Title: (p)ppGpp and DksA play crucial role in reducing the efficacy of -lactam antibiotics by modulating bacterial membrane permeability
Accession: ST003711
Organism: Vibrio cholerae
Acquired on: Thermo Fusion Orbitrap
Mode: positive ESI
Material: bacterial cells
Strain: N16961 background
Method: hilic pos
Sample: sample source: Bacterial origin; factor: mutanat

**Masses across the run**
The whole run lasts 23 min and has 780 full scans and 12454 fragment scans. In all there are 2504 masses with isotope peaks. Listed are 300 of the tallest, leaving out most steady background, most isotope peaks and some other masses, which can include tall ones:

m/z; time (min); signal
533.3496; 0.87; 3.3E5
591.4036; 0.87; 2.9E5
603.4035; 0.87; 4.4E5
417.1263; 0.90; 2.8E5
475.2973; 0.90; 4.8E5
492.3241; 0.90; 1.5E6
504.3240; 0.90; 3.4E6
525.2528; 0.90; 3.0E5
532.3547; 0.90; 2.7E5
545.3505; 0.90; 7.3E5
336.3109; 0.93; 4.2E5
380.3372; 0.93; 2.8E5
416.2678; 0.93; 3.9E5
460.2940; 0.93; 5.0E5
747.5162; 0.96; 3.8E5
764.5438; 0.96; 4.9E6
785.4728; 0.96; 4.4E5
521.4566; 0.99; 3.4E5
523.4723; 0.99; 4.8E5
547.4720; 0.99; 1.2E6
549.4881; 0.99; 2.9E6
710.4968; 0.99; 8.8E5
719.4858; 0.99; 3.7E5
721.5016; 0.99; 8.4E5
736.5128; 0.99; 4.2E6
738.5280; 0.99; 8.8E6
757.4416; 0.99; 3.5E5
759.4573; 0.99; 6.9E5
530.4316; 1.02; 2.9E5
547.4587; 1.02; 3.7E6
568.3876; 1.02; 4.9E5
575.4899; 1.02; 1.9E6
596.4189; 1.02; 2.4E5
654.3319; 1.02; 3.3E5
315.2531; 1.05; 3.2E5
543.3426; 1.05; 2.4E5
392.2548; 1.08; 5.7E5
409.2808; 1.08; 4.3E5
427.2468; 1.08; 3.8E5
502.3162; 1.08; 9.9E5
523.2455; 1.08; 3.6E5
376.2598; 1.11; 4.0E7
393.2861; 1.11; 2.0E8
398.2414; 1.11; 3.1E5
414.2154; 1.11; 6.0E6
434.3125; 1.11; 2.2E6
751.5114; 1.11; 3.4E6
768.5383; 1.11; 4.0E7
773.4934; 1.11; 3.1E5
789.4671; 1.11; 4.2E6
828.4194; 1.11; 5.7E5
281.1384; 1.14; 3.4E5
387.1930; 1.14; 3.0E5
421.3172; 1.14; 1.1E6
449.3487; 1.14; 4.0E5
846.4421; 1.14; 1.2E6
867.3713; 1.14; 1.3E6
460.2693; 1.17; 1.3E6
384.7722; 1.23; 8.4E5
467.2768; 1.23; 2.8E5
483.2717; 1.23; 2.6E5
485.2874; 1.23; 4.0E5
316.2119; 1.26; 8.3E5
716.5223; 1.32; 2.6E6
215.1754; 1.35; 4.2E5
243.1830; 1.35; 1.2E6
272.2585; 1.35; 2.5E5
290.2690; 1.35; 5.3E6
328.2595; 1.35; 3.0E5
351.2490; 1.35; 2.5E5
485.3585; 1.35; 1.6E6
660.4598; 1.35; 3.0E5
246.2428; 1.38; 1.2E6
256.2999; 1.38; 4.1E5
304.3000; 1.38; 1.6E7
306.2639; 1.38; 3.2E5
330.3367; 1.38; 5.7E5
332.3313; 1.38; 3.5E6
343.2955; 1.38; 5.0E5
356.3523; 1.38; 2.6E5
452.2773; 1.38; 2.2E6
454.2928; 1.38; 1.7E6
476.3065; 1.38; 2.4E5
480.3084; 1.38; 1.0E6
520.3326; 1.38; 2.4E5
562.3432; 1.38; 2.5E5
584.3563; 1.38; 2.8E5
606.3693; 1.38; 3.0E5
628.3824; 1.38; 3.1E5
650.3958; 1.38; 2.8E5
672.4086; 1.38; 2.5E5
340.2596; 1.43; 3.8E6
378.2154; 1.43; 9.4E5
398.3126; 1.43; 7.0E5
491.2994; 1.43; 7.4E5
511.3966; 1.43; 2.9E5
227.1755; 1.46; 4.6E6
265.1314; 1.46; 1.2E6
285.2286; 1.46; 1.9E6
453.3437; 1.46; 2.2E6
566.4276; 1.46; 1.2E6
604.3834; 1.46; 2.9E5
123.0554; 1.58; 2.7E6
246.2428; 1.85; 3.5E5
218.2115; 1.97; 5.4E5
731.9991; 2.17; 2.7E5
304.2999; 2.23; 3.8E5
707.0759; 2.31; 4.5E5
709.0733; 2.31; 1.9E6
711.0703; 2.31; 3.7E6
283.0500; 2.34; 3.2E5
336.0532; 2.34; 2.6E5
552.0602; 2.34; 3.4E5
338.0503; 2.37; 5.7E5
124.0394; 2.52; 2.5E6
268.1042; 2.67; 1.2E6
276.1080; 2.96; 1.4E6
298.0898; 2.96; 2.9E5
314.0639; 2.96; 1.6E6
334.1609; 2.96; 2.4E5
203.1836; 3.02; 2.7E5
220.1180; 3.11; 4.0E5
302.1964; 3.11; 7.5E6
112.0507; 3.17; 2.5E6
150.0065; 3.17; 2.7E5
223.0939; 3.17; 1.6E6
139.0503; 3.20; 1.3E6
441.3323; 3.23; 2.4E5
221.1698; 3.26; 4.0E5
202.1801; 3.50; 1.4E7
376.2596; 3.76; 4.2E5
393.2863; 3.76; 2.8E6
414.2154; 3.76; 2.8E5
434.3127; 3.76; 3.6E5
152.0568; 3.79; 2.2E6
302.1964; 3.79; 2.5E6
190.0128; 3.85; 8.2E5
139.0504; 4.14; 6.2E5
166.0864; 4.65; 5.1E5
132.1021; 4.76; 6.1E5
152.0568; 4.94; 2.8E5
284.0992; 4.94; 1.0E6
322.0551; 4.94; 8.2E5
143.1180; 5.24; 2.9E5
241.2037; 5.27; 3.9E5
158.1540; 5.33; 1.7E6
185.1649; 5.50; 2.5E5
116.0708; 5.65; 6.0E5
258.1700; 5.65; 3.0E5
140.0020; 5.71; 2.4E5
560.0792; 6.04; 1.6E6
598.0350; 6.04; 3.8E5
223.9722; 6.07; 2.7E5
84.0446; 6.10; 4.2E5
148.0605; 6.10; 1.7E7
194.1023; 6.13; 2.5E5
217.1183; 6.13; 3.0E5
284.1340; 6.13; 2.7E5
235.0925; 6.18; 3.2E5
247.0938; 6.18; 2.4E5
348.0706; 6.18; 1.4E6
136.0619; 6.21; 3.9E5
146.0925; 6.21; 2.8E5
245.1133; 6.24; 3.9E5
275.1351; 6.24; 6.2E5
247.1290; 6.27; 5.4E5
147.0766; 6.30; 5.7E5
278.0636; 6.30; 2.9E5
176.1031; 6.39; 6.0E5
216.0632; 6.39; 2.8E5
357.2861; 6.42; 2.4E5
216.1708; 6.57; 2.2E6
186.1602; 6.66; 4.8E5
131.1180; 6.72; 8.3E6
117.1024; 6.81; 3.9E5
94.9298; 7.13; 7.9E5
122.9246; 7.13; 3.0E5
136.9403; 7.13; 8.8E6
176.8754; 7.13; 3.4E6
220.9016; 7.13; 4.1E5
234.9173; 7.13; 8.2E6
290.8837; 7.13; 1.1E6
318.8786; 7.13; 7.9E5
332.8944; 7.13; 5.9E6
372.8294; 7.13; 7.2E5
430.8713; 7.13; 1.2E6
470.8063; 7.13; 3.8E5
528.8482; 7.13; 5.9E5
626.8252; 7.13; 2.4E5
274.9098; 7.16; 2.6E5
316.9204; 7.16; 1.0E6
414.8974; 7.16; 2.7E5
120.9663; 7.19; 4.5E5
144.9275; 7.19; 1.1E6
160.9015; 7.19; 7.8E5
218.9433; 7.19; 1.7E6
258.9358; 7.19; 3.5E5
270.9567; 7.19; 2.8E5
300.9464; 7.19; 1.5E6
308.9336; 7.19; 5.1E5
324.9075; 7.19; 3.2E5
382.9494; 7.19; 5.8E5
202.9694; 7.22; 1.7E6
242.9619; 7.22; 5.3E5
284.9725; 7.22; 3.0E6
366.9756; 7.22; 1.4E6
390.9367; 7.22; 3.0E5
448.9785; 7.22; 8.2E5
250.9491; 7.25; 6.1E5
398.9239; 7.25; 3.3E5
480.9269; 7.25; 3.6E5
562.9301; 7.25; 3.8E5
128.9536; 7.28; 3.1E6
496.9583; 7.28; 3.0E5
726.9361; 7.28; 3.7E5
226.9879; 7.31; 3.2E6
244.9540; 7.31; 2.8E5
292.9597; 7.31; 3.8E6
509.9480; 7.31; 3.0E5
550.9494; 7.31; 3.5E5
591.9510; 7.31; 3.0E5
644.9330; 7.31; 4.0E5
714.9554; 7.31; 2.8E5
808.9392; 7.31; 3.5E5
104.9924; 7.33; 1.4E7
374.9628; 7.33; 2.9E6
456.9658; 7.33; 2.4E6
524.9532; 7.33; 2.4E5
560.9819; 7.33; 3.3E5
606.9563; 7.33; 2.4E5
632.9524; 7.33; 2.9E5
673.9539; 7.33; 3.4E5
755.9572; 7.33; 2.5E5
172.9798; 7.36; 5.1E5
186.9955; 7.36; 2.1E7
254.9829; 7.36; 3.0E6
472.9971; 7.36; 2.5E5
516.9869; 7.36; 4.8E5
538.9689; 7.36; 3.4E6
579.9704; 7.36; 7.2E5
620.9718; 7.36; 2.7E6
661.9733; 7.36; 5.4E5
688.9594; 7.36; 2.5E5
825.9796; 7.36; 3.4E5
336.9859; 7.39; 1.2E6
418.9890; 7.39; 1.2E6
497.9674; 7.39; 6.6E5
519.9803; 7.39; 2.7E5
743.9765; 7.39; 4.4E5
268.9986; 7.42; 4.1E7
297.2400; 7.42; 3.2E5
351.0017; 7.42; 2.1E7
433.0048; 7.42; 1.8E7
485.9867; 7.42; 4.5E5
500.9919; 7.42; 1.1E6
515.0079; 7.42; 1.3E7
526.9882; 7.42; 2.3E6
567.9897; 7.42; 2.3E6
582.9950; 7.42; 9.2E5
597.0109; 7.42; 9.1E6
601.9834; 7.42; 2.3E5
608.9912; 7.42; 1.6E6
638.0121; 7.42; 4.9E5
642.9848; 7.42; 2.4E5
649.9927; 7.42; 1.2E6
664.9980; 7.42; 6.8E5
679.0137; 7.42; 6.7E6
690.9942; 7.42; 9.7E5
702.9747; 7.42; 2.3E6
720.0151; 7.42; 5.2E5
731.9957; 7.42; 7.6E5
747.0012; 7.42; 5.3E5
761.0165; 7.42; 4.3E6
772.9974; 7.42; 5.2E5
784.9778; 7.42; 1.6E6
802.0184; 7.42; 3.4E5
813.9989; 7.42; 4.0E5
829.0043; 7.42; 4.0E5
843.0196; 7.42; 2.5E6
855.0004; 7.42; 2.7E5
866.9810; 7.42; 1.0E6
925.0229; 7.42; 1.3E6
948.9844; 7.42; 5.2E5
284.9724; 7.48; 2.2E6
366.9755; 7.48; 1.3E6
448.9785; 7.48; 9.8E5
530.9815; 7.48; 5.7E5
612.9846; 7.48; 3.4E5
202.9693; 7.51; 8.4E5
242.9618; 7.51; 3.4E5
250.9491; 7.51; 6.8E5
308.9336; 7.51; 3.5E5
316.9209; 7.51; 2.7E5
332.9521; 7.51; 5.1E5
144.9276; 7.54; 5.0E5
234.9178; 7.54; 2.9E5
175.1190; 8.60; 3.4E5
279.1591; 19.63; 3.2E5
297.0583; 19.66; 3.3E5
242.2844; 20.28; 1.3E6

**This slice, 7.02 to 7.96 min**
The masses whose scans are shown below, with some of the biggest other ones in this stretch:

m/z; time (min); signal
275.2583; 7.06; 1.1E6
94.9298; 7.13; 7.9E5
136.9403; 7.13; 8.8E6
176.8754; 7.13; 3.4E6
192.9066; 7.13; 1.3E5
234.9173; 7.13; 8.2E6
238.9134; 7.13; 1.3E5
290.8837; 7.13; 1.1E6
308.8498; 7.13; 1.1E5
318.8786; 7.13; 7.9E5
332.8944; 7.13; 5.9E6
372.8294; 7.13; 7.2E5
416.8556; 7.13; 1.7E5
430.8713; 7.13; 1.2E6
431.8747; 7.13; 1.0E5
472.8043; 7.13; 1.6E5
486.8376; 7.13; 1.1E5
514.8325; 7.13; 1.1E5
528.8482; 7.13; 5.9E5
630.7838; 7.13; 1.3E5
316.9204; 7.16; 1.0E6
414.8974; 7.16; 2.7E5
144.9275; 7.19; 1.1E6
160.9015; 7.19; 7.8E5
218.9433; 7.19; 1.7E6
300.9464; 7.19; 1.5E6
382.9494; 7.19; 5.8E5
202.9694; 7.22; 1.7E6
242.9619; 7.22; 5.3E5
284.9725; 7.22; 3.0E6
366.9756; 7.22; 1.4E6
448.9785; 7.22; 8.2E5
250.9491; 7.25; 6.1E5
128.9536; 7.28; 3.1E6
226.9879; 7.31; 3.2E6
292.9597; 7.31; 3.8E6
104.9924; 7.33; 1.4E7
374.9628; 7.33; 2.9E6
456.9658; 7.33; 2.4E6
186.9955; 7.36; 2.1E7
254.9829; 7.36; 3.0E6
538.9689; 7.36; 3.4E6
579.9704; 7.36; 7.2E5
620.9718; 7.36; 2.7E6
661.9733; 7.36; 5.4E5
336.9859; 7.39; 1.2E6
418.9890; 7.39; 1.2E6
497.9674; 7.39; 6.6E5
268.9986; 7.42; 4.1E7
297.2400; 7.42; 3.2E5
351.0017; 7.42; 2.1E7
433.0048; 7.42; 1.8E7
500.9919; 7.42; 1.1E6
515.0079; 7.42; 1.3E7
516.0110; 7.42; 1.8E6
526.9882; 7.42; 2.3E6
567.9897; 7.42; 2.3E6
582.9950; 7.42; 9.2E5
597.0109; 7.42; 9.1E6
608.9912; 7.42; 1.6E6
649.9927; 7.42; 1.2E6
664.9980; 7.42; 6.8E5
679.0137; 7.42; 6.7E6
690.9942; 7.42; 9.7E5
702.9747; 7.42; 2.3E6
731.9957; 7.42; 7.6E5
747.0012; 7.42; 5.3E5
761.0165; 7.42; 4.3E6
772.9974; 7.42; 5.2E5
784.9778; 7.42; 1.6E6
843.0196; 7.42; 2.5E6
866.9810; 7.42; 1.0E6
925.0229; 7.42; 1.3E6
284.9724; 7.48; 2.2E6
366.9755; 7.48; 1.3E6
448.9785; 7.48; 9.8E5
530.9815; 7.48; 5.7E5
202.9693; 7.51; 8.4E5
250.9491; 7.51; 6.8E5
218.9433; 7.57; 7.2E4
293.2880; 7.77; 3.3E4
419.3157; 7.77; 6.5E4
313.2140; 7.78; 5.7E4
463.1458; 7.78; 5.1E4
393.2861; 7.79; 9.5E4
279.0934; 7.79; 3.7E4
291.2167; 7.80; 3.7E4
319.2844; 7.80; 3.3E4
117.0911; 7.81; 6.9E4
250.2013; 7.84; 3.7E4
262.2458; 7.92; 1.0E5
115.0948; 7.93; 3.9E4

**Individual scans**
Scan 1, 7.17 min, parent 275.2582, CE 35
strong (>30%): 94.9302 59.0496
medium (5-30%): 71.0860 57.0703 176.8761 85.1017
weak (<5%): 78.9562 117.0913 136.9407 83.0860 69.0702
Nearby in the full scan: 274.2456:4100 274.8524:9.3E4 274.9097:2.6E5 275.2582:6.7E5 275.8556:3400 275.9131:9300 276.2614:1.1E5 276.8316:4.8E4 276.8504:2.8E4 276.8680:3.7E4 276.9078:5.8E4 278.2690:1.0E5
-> Ion C16H35O3+, likely [M+H]+ of C16H34O3; structure open. Confidence 0.98.
Peak formulas, by exact mass:
- m/z 57.0703 C4H9+
- m/z 59.0496 C3H7O+
- m/z 71.0860 C5H11+
- m/z 85.1017 C6H13+
Possible structures for C16H34O3 [M+H]+ (probability):
- 1-(1-decoxypropan-2-yloxy)propan-2-ol, CCCCCCCCCCOCC(C)OCC(C)O 0.17
- 2-(2-decoxypropoxy)propan-1-ol, CCCCCCCCCCOC(C)COC(C)CO 0.04
- none of these 0.79

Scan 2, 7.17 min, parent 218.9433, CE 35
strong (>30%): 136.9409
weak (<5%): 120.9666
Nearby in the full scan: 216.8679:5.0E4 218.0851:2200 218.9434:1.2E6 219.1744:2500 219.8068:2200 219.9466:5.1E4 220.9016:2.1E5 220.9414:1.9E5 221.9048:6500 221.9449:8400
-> Reads as salt cluster ion (C2H6O6PNaK+). Confidence 0.97.

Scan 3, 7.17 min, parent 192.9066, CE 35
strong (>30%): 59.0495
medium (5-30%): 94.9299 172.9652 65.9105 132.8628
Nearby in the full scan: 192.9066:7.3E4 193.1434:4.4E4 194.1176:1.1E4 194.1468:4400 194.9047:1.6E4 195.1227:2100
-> Losses from the precursor: H3PO4 to 94.9299. No formula scored well. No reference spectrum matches.

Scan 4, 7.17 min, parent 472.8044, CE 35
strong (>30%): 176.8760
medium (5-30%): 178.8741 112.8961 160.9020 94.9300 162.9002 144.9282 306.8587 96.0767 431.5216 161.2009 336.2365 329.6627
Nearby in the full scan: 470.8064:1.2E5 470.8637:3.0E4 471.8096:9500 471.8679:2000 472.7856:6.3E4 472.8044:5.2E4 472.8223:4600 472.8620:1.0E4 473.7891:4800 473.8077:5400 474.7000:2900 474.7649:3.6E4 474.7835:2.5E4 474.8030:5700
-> Likely inorganic or metal-containing ion. Confidence 0.80. The spectrum may be mixed.

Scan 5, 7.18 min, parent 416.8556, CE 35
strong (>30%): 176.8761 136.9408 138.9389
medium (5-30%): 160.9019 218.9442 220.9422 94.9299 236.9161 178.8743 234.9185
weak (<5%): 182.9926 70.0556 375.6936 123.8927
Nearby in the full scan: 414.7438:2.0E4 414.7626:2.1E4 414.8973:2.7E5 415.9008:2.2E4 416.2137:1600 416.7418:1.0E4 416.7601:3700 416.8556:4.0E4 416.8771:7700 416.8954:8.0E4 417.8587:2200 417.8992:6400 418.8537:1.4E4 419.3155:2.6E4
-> Likely inorganic or metal-containing ion. Confidence 0.80. The spectrum may be mixed.

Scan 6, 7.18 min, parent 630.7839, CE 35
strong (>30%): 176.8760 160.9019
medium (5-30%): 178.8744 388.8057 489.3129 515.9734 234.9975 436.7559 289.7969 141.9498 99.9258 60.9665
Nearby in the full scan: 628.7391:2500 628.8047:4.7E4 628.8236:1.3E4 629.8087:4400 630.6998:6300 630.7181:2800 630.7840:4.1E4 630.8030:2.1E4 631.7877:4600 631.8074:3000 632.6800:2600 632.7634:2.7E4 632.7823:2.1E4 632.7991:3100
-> Likely inorganic or metal-containing ion. Confidence 0.65.

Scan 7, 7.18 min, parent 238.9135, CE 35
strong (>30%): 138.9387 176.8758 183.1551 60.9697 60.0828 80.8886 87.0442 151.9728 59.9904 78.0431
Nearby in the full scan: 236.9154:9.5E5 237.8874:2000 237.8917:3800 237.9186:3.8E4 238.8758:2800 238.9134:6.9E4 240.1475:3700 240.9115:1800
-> Likely inorganic or metal-containing ion. A better scan would help confirm this. Confidence 0.78.

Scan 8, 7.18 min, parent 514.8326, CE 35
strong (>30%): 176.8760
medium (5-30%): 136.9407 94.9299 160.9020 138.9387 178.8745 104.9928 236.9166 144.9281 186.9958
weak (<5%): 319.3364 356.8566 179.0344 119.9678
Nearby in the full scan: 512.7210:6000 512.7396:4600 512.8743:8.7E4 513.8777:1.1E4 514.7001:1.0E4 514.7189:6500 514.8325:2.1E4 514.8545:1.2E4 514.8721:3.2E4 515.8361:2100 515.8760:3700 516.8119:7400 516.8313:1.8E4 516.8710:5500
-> Likely inorganic or metal-containing ion. Confidence 0.80. The spectrum may be mixed.

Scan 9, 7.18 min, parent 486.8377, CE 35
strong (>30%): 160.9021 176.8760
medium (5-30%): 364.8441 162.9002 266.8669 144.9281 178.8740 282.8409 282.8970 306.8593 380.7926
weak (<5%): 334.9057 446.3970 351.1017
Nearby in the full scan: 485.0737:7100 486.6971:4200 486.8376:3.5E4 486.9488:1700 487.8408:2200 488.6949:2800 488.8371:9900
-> Likely inorganic or metal-containing ion. Confidence 0.80.

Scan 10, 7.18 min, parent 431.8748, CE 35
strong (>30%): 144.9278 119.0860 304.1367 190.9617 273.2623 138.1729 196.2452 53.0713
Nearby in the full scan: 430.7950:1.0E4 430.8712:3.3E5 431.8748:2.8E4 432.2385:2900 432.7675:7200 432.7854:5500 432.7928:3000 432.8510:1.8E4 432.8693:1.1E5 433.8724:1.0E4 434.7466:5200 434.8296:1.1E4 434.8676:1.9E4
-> Likely inorganic or metal-containing ion. A better scan would help confirm this. Confidence 0.78.

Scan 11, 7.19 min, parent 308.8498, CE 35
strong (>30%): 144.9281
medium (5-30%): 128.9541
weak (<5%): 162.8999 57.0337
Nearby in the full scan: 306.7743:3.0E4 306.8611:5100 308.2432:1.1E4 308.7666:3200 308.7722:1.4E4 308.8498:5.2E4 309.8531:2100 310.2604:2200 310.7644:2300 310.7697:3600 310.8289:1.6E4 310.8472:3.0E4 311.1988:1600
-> Likely inorganic or metal-containing ion. A better scan would help confirm this. Confidence 0.78.

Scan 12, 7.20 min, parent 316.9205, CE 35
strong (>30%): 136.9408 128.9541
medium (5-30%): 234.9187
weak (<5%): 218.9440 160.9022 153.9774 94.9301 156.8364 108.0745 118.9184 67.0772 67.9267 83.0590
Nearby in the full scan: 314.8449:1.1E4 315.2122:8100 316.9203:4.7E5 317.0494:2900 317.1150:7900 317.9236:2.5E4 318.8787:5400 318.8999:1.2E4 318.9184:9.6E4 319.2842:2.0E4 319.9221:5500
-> Likely inorganic or metal-containing ion. Confidence 0.80.

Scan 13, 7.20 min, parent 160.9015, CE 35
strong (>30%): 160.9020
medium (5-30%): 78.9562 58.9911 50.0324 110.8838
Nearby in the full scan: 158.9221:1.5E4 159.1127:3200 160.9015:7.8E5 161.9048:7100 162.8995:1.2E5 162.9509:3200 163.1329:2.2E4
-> Likely inorganic or metal-containing ion. Confidence 0.65.

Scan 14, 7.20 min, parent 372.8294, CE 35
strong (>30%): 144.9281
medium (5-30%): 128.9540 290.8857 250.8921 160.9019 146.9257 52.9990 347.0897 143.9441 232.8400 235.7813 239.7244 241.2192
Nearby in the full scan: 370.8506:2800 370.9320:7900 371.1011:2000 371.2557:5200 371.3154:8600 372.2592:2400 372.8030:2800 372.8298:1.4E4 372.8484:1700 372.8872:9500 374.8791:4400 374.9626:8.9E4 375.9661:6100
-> Likely inorganic or metal-containing ion. Confidence 0.80. The spectrum may be mixed.

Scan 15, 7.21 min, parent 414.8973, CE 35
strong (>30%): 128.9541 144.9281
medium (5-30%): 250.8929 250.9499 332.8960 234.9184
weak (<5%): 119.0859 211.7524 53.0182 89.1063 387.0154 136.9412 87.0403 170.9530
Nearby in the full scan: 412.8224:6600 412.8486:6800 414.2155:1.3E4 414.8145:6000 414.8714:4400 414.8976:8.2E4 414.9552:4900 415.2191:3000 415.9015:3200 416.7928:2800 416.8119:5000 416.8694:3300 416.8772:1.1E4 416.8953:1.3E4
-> Likely inorganic or metal-containing ion. Confidence 0.80.

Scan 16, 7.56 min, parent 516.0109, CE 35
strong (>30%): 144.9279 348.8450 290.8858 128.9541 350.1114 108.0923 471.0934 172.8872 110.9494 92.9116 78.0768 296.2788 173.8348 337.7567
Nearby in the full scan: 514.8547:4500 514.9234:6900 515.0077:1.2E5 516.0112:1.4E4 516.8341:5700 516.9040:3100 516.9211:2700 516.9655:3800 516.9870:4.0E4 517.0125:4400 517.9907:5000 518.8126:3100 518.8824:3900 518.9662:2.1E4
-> Likely inorganic or metal-containing ion. Confidence 0.65.

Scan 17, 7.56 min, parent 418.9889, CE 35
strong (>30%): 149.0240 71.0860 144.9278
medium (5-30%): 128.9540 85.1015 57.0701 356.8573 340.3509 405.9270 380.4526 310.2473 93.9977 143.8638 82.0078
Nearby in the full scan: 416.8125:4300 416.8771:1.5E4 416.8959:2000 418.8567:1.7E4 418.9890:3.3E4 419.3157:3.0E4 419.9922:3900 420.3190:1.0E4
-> No formula scored well. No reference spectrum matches. The spectrum may be mixed.

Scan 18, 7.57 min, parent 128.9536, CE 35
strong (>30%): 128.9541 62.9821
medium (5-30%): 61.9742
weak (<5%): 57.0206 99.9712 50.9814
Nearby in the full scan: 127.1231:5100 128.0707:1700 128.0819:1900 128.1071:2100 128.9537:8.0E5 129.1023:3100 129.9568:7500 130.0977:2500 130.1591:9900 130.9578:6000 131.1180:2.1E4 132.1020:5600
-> Likely inorganic or metal-containing ion. Confidence 0.65.

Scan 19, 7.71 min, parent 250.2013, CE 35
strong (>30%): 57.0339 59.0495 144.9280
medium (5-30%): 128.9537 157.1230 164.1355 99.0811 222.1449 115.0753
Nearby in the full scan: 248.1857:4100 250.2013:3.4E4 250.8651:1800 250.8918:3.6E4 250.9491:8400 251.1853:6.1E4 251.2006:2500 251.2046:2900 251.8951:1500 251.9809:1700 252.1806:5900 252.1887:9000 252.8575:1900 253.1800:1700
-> Ion C12H28NO4+, likely [M+NH4]+ of C12H24O4; structure open. Confidence 0.78. The spectrum may be mixed.
Peak formulas, by exact mass:
- m/z 57.0339 C3H5O+
- m/z 59.0495 C3H7O+
- m/z 99.0811 C6H11O+
- m/z 115.0753 C6H11O2+
- m/z 157.1230 C9H17O2+
Possible structures for C12H24O4 [M+NH4]+ (probability):
- C=CCOCC(C)OCC(C)OCC(C)O 0.24
- 2-[2-(2-prop-2-enoxypropoxy)propoxy]propan-1-ol, C=CCOC(C)COC(C)COC(C)CO 0.10
- none of these 0.66

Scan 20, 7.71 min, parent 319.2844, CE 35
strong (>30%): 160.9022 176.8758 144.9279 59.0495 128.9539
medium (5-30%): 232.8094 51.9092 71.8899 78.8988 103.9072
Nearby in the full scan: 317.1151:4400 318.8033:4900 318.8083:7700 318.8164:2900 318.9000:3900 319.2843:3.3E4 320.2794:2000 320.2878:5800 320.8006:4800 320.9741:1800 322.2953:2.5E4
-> Tentative composition C18H39O4+. This ion alone may not settle the call. Much of the strong signal is not assigned to this ion.

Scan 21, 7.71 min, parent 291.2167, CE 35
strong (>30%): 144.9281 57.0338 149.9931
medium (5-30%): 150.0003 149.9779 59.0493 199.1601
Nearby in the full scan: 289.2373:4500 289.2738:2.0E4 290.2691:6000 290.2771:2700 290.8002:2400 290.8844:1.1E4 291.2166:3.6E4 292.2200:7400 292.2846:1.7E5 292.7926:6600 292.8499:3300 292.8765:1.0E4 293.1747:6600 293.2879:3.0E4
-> Tentative composition C15H31O5+. A better scan would help confirm this. Much of the strong signal is not assigned to this ion.

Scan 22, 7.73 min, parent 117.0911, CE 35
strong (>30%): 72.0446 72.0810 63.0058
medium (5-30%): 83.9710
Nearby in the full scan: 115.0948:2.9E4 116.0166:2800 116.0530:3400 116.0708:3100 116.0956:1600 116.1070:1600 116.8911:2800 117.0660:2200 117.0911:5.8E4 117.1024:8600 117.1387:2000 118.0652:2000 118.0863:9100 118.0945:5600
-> Ion formula C6H13O2+; adduct and structure open. May be an in-source fragment. Much of the strong signal is not assigned to this ion.

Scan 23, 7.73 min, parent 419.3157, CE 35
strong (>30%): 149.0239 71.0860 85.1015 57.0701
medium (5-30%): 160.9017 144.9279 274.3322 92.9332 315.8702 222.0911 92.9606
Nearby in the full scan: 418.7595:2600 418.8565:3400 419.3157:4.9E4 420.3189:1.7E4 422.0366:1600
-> Formula candidates: C26H43O4+, score 0.75. The first would be C26H42O4 as [M+H]+. Assuming C26H43O4+: assigned ions: 149.0239 C8H5O3+, 85.1015 C6H13+, 71.0860 C5H11+, 57.0701 C4H9+. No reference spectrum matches.

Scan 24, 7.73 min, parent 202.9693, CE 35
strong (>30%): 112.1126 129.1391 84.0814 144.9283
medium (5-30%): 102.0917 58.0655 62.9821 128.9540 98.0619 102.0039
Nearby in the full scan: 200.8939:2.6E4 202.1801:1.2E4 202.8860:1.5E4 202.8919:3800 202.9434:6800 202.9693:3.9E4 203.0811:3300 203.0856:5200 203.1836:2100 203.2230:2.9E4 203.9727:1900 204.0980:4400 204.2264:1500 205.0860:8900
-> Reads as salt cluster ion (C4H6O4Na2K+). A better scan would help confirm this. Confidence 0.93. The spectrum may be mixed.

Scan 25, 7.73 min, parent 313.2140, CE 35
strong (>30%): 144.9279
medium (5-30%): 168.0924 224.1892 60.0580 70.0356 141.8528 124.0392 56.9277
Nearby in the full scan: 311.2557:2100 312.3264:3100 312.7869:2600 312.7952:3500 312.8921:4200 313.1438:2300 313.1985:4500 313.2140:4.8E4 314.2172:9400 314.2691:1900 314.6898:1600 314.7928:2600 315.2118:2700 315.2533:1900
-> Ion formula C16H34KO3+; adduct and structure open. This ion alone may not settle the call. Much of the strong signal is not assigned to this ion.

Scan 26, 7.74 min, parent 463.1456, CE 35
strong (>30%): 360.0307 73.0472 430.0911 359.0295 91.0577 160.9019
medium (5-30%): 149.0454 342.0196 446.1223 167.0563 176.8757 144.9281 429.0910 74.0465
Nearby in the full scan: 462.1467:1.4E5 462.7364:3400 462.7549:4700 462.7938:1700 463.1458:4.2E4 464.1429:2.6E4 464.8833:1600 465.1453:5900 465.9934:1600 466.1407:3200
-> Likely siloxane background ion. Confidence 0.95.

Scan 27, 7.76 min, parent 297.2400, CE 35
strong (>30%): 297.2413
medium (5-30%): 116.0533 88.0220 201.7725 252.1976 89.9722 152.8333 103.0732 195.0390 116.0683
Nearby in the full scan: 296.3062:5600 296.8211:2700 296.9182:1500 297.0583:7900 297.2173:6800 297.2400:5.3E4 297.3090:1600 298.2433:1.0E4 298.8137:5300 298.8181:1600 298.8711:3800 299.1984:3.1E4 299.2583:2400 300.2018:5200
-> Ion formula C16H34NaO3+; adduct and structure open. This ion alone may not settle the call.

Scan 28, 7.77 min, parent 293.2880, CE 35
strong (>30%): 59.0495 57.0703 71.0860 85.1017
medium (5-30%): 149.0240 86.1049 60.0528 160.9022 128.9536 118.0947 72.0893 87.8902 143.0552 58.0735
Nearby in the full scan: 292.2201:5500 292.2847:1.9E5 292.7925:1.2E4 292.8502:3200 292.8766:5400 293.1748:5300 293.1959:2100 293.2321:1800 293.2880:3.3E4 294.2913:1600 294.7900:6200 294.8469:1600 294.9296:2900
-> Ion C16H38NO3+, likely [M+NH4]+ of C16H34O3; structure open. The selected precursor is its M+1 isotope peak. Confidence 0.89.

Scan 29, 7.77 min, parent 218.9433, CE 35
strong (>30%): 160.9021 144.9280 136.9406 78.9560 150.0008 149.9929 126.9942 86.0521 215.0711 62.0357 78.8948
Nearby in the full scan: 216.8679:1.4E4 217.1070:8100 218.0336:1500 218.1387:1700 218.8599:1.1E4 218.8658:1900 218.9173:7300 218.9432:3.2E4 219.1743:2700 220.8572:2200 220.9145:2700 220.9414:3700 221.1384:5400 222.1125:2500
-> Likely inorganic or metal-containing ion. Confidence 0.80.

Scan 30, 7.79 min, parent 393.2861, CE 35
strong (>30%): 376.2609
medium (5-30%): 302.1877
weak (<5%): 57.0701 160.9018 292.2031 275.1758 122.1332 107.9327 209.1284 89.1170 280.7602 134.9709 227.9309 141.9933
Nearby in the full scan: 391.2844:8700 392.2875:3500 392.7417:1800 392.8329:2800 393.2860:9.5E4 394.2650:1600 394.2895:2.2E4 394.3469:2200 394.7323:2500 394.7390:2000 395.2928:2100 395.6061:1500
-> [M+NH4]+ of C21H33N3O3; a weak lead is CC(C)(C)C(=O)Nc1cc(NC(=O)C(C)(C)C)cc(NC(=O)C(C)(C)C)c1 or something close to it. Confidence 0.51.
Peak formulas, by exact mass:
- m/z 376.2609 C21H34N3O3+ (NH3 lost)
Possible structures for C21H33N3O3 [M+NH4]+ (probability):
- CC(C)(C)C(=O)Nc1cc(NC(=O)C(C)(C)C)cc(NC(=O)C(C)(C)C)c1 0.42
- none of these 0.58

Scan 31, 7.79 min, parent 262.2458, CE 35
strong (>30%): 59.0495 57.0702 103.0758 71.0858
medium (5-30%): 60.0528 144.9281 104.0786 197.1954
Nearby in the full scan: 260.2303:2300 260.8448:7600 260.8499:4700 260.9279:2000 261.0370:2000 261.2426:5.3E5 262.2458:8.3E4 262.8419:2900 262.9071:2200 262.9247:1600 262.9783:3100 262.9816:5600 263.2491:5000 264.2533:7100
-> Ion C15H33O3+, likely [M+H]+ of C15H32O3; structure open. The selected precursor is its M+1 isotope peak. Confidence 0.90.

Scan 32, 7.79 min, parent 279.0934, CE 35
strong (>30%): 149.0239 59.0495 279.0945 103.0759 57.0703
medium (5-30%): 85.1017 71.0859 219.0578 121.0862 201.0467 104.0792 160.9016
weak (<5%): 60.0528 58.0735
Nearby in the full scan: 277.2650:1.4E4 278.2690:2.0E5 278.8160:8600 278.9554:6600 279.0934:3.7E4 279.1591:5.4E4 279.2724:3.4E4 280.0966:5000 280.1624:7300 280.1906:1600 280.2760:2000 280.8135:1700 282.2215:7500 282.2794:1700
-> Tentative composition C18H16OP+. The spectrum may be mixed.

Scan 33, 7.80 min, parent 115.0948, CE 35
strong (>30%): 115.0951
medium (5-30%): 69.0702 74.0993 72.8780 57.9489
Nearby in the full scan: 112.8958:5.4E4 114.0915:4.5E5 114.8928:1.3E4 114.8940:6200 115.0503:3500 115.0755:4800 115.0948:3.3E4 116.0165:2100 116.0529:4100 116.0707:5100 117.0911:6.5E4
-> Ion formula C6H12NO+; adduct and structure open. The selected precursor is its M+1 isotope peak. The spectrum may be mixed.

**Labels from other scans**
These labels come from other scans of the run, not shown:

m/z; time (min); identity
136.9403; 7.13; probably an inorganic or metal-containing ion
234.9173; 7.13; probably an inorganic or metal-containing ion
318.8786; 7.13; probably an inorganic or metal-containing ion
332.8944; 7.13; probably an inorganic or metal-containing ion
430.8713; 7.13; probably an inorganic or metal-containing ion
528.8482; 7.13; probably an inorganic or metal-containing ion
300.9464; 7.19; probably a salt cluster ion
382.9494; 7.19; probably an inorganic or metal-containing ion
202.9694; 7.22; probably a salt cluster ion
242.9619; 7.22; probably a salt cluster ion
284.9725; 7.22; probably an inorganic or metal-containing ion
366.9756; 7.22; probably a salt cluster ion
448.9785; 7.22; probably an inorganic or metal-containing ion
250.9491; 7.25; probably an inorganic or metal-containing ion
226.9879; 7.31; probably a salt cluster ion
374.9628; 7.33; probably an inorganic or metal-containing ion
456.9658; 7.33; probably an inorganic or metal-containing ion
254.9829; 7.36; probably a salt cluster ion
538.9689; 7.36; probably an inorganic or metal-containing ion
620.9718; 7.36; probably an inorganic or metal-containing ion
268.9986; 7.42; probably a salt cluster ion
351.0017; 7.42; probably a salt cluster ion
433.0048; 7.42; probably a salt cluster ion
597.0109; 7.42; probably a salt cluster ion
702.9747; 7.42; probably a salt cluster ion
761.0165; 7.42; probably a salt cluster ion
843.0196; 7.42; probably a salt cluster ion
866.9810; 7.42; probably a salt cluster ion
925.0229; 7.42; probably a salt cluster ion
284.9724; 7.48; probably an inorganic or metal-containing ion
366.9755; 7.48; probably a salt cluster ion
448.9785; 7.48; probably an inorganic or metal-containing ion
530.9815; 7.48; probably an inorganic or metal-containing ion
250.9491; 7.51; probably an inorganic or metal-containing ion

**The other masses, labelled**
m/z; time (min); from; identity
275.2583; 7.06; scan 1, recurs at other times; probably C16H34O3 [M+H]+ (perhaps background, or a peak's tail)
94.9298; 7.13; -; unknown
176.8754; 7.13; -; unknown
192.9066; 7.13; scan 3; unknown
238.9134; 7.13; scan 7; probably an inorganic or metal-containing ion
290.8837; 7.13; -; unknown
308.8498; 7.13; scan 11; probably an inorganic or metal-containing ion
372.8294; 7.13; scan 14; probably an inorganic or metal-containing ion
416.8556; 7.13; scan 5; probably an inorganic or metal-containing ion
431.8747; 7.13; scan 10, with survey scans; probably an isotope peak of 430.8713
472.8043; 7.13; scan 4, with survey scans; probably an isotope peak of 470.8063
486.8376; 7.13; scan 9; probably an inorganic or metal-containing ion
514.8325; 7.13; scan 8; probably an inorganic or metal-containing ion
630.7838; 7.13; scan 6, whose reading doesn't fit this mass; unknown
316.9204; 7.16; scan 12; probably an inorganic or metal-containing ion
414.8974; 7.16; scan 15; probably an inorganic or metal-containing ion
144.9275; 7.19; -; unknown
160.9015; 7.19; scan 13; probably an inorganic or metal-containing ion
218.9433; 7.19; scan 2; probably a salt cluster ion
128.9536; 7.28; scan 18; probably an inorganic or metal-containing ion
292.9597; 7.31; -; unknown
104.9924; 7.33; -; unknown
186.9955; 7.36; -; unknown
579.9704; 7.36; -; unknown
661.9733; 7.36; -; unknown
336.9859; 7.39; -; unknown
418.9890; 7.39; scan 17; unknown
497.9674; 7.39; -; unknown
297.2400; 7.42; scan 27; probably C16H34NaO3+
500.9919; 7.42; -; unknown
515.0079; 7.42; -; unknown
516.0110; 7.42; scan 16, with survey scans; probably an isotope peak of 515.0079
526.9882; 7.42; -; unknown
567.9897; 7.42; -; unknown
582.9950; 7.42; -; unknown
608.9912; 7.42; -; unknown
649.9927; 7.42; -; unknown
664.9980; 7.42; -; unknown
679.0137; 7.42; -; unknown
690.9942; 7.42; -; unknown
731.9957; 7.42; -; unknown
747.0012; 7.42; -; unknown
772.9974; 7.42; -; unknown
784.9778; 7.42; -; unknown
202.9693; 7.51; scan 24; probably a salt cluster ion
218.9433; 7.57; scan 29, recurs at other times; probably an inorganic or metal-containing ion (perhaps background, or a peak's tail)
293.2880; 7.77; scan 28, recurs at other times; perhaps an isotope peak of C16H38NO3+ (perhaps background, or a peak's tail)
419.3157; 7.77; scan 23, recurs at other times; unknown (perhaps background, or a peak's tail)
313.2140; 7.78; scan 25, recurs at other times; probably C16H34KO3+ (the spectrum may be mixed) (perhaps background, or a peak's tail)
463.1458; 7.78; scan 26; probably a siloxane background ion
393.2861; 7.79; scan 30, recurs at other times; tentatively CC(C)(C)C(=O)Nc1cc(NC(=O)C(C)(C)C)cc(NC(=O)C(C)(C)C)c1 or an isomer, C21H33N3O3 [M+NH4]+, usually a lab contaminant (perhaps background, or a peak's tail)
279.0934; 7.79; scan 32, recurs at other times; tentatively C18H16OP+ (the spectrum may be mixed) (perhaps background, or a peak's tail)
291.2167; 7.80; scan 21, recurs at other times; tentatively C15H31O5+ (the spectrum may be mixed) (perhaps background, or a peak's tail)
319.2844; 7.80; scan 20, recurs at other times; tentatively C18H39O4+ (the spectrum may be mixed) (perhaps background, or a peak's tail)
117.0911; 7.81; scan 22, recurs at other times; probably C6H13O2+ (the spectrum may be mixed) (perhaps background, or a peak's tail)
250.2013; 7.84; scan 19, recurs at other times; probably C12H24O4 [M+NH4]+ (the spectrum may be mixed) (perhaps background, or a peak's tail)
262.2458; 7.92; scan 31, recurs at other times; perhaps an isotope peak of C15H33O3+ (perhaps background, or a peak's tail)
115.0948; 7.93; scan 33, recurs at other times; perhaps an isotope peak of C6H12NO+ (perhaps background, or a peak's tail)